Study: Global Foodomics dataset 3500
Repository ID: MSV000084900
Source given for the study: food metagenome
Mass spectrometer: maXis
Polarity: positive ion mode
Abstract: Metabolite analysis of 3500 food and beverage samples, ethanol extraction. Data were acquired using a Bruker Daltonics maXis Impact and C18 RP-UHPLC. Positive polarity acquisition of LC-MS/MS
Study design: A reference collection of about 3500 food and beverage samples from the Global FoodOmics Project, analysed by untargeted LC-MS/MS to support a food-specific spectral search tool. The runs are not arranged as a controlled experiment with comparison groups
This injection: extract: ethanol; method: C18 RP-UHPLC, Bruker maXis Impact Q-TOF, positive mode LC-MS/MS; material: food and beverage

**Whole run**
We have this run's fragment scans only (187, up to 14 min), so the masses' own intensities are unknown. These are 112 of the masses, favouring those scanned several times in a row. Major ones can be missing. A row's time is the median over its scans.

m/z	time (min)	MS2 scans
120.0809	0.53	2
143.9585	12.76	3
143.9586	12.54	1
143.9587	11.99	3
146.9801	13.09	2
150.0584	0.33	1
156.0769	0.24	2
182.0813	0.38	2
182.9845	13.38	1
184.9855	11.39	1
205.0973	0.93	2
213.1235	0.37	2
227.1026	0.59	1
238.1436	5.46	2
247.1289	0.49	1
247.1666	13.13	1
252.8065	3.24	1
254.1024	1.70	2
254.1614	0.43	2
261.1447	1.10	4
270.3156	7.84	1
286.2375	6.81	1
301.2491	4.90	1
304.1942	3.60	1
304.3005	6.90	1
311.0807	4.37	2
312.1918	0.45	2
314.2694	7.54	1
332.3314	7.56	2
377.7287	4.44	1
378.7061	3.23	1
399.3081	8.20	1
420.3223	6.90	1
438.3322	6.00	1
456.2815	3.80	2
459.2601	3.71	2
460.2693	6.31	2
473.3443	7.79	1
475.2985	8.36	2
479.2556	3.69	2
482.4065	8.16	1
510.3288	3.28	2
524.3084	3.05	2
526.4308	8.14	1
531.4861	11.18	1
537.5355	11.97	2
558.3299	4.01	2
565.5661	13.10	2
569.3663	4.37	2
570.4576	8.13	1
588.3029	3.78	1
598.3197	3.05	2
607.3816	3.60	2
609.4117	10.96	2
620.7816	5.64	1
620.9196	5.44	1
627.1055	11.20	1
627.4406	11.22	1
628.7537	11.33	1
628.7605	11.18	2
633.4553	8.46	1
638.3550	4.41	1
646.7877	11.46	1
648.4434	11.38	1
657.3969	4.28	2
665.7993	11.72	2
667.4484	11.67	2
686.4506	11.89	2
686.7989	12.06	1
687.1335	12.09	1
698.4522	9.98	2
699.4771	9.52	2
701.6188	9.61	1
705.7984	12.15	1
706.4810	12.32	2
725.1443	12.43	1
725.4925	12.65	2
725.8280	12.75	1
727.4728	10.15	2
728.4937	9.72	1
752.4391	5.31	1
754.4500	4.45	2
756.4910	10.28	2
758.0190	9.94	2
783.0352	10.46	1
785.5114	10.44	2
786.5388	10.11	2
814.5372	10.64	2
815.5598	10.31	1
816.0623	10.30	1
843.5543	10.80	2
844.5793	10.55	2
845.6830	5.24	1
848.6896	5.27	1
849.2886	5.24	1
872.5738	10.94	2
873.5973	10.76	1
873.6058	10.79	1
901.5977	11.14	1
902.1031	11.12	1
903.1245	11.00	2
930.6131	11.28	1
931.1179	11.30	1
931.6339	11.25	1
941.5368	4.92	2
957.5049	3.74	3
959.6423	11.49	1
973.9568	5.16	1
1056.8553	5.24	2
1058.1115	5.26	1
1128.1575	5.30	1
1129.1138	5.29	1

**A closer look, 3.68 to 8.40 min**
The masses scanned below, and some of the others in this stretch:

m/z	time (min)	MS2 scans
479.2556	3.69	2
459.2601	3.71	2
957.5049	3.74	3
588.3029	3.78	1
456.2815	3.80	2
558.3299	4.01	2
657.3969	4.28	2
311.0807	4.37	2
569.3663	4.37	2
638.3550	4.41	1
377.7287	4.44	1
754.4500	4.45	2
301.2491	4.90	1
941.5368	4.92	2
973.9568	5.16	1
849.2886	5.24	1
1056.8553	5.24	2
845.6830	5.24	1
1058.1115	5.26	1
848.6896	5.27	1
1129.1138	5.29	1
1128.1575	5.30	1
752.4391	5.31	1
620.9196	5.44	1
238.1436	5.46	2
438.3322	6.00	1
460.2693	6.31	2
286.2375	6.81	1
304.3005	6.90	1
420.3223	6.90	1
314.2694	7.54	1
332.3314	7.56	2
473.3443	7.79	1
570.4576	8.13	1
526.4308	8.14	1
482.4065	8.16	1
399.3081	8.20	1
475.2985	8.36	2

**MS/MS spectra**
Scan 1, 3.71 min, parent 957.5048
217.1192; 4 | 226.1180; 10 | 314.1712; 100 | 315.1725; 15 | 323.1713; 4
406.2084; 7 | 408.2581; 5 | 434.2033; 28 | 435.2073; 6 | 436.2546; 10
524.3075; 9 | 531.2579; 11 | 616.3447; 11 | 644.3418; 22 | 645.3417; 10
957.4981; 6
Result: Likely formula C45H68N10O13 ([M+H]+, ion C45H69N10O13+). Confidence 0.74.
Peaks: m/z 957.4981 C45H69N10O13+ precursor | m/z 406.2084 C19H28N5O5+ | m/z 323.1713 C15H23N4O4+ | m/z 314.1712 C14H24N3O5+ | m/z 226.1180 C10H16N3O3+

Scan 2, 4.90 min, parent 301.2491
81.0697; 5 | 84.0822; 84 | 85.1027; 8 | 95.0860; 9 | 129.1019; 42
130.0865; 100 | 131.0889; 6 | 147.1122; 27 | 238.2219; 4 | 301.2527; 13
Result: [M+H]+ of C16H32N2O3; best candidate, uncertain: Lys-C10:0, CCCCCCCCCC(=O)NC(CCCCN)C(=O)O. Confidence 0.65.
Ranked candidates for C16H32N2O3 [M+H]+: Lys-C10:0, CCCCCCCCCC(=O)NC(CCCCN)C(=O)O: 0.65 | not listed: 0.35
Peaks: m/z 147.1122 C6H15N2O2+ | m/z 130.0865 C6H12NO2+ | m/z 129.1019 C6H13N2O+ | m/z 95.0860 C7H11+ | m/z 81.0697 C6H9+

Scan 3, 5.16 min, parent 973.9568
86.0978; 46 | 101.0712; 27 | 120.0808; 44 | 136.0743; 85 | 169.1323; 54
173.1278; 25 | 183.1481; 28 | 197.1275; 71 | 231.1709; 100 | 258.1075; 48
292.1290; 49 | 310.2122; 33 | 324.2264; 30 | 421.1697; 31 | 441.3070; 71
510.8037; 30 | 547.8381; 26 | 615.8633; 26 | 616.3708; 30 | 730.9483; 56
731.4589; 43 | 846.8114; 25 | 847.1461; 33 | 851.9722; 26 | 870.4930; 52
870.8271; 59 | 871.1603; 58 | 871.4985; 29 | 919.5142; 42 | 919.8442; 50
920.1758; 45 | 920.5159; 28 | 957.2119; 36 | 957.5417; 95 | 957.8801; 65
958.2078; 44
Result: Low-mass fragments fit 120.0808 C8H10N+, 101.0712 C4H9N2O+.

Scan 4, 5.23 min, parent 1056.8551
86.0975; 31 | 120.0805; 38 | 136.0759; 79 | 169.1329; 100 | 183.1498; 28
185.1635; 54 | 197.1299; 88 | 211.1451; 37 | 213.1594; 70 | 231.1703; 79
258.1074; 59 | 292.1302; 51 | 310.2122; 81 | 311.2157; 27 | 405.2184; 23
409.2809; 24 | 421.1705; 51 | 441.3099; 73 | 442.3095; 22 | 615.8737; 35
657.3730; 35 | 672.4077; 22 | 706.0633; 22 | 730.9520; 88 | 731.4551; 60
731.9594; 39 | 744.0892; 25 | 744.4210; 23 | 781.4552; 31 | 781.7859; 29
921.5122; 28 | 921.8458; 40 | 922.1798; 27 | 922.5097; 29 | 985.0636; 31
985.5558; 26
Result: Low-mass fragments fit 136.0759 C8H10NO+, 120.0805 C8H10N+.

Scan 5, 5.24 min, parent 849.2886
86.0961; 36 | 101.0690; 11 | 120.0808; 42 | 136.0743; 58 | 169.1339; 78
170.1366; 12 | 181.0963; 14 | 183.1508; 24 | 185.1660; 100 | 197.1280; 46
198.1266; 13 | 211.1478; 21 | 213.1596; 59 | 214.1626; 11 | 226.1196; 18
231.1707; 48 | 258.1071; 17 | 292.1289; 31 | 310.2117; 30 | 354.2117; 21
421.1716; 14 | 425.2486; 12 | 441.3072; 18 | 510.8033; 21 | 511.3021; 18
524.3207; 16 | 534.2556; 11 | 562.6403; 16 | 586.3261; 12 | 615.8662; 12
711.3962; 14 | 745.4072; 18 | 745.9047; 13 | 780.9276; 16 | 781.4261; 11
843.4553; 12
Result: Low-mass fragments fit 169.1339 C9H17N2O+, 120.0808 C8H10N+, 86.0961 C5H12N+.

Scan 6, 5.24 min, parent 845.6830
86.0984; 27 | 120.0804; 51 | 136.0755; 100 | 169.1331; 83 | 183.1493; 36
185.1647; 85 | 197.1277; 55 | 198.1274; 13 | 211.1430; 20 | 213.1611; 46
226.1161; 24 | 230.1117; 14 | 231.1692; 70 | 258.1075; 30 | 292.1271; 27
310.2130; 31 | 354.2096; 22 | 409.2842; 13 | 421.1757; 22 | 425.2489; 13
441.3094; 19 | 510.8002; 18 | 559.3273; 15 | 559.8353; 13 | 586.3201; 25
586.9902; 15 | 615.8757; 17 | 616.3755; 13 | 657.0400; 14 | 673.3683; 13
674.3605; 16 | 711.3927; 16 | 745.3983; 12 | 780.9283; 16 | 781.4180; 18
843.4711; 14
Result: Low-mass fragments fit 169.1331 C9H17N2O+, 136.0755 C8H10NO+, 120.0804 C8H10N+.

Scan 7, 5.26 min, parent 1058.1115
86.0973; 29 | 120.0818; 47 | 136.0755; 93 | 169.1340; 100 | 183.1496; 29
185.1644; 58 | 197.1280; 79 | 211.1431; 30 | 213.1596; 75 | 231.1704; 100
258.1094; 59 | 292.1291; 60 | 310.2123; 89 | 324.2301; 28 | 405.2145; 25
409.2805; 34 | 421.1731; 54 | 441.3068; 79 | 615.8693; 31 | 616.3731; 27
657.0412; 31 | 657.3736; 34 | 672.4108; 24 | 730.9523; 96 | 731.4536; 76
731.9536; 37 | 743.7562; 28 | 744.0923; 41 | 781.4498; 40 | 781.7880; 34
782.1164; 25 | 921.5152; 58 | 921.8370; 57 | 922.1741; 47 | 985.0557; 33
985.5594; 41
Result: Low-mass fragments fit 169.1340 C9H17N2O+, 136.0755 C8H10NO+.

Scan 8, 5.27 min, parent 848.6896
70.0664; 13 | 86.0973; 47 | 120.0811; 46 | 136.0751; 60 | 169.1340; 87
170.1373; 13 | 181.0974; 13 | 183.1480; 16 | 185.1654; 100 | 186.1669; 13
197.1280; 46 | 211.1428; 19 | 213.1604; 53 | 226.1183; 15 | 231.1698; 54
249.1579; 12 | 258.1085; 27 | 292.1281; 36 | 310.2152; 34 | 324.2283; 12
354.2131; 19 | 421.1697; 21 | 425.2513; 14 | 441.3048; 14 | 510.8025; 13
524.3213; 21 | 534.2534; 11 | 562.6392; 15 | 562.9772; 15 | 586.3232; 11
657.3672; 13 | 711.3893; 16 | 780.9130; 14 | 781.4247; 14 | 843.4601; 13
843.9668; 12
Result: Low-mass fragments fit 169.1340 C9H17N2O+, 120.0811 C8H10N+.

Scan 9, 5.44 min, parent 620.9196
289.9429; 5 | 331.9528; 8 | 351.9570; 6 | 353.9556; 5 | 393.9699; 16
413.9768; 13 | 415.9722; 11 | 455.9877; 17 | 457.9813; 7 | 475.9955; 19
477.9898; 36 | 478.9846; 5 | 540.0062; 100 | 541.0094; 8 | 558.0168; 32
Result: Reads as inorganic or metal-containing ion. Confidence 0.80.

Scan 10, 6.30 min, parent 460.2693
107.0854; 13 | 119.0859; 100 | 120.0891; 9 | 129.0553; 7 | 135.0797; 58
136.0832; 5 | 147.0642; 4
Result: Low-mass fragments fit 119.0859 C9H11+, 107.0854 C8H11+.

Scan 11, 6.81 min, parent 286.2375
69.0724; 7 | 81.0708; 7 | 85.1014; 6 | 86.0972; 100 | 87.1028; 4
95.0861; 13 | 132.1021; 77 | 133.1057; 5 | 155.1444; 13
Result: Tentatively 2-(decanoylamino)hexanoic acid, CCCCCCCCCC(=O)NC(CCCC)C(=O)O or a related isomer (C16H31NO3, [M+H]+). Confidence 0.51.
Peaks: m/z 132.1021 C6H14NO2+ | m/z 95.0861 C7H11+ | m/z 86.0972 C5H12N+ | m/z 85.1014 C6H13+ | m/z 81.0708 C6H9+

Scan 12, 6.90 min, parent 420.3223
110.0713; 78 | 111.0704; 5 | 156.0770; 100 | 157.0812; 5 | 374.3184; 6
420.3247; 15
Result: Tentatively the lipid FA 18:1 amide of histidine (C24H41N3O3, [M+H]+). Confidence 0.59.
Peaks: m/z 420.3247 C24H42N3O3+ precursor | m/z 156.0770 C6H10N3O2+ | m/z 110.0713 C5H8N3+

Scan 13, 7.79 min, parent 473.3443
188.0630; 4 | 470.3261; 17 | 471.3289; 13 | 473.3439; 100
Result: Best ion formula, uncertain: C24H50NaO7+. This ion alone may not settle the call.

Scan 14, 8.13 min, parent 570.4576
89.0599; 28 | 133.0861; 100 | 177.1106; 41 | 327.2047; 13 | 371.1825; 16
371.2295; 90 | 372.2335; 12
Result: Best ion formula, uncertain: C29H64NO9+. This scan alone may not settle the call.

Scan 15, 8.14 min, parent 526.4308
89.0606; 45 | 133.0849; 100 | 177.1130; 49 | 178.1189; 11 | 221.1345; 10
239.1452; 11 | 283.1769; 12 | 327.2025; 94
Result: Ion formula C27H60NO8+; adduct and structure open. This scan alone may not settle the call.

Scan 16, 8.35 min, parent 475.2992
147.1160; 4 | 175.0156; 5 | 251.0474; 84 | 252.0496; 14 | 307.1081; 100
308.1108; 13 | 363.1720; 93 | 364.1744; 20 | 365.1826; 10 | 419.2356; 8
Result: Likely formula C28H43O4P ([M+H]+, ion C28H44O4P+). Confidence 0.90.
Peaks: m/z 419.2356 C24H36O4P+ (loss of C4H8) | m/z 363.1720 C20H28O4P+ | m/z 251.0474 C12H12O4P+ | m/z 175.0156 C6H8O4P+ | m/z 147.1160 C11H15+

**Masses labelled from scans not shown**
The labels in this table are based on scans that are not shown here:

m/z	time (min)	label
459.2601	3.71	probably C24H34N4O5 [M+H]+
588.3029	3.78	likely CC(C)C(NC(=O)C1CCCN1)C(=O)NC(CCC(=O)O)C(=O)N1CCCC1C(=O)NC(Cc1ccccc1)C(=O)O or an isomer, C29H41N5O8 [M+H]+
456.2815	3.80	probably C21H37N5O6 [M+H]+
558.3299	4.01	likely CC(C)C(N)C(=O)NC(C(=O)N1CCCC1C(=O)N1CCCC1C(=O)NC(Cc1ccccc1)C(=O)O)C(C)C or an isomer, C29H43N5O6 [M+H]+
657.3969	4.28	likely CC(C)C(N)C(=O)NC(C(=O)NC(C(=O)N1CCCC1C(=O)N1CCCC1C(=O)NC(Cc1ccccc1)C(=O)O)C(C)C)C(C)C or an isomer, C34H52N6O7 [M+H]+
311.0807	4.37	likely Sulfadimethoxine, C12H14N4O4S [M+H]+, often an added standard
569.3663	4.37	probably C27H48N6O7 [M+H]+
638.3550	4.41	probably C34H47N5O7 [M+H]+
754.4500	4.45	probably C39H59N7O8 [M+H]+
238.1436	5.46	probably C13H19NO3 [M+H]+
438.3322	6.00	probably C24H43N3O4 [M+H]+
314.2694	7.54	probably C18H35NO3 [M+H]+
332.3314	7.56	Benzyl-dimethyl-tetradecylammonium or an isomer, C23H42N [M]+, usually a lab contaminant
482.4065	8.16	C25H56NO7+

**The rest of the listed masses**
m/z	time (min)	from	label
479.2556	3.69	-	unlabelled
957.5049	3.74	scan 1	probably C45H68N10O13 [M+H]+
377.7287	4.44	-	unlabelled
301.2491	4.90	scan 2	tentatively Lys-C10:0, C16H32N2O3 [M+H]+
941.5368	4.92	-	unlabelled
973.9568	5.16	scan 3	unlabelled
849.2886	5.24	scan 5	unlabelled
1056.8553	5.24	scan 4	unlabelled
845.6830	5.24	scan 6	unlabelled
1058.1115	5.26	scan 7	unlabelled
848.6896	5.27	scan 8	unlabelled
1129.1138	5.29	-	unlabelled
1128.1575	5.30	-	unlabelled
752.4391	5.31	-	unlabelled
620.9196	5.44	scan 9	probably an inorganic or metal-containing ion
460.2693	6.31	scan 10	unlabelled
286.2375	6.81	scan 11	tentatively 2-(decanoylamino)hexanoic acid or an isomer, C16H31NO3 [M+H]+
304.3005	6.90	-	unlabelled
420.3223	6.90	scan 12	tentatively FA 18:1 amide of histidine, C24H41N3O3 [M+H]+
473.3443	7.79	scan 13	tentatively C24H50NaO7+
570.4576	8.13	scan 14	tentatively C29H64NO9+
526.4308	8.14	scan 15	probably C27H60NO8+
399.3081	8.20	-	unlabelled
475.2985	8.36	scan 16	probably C28H43O4P [M+H]+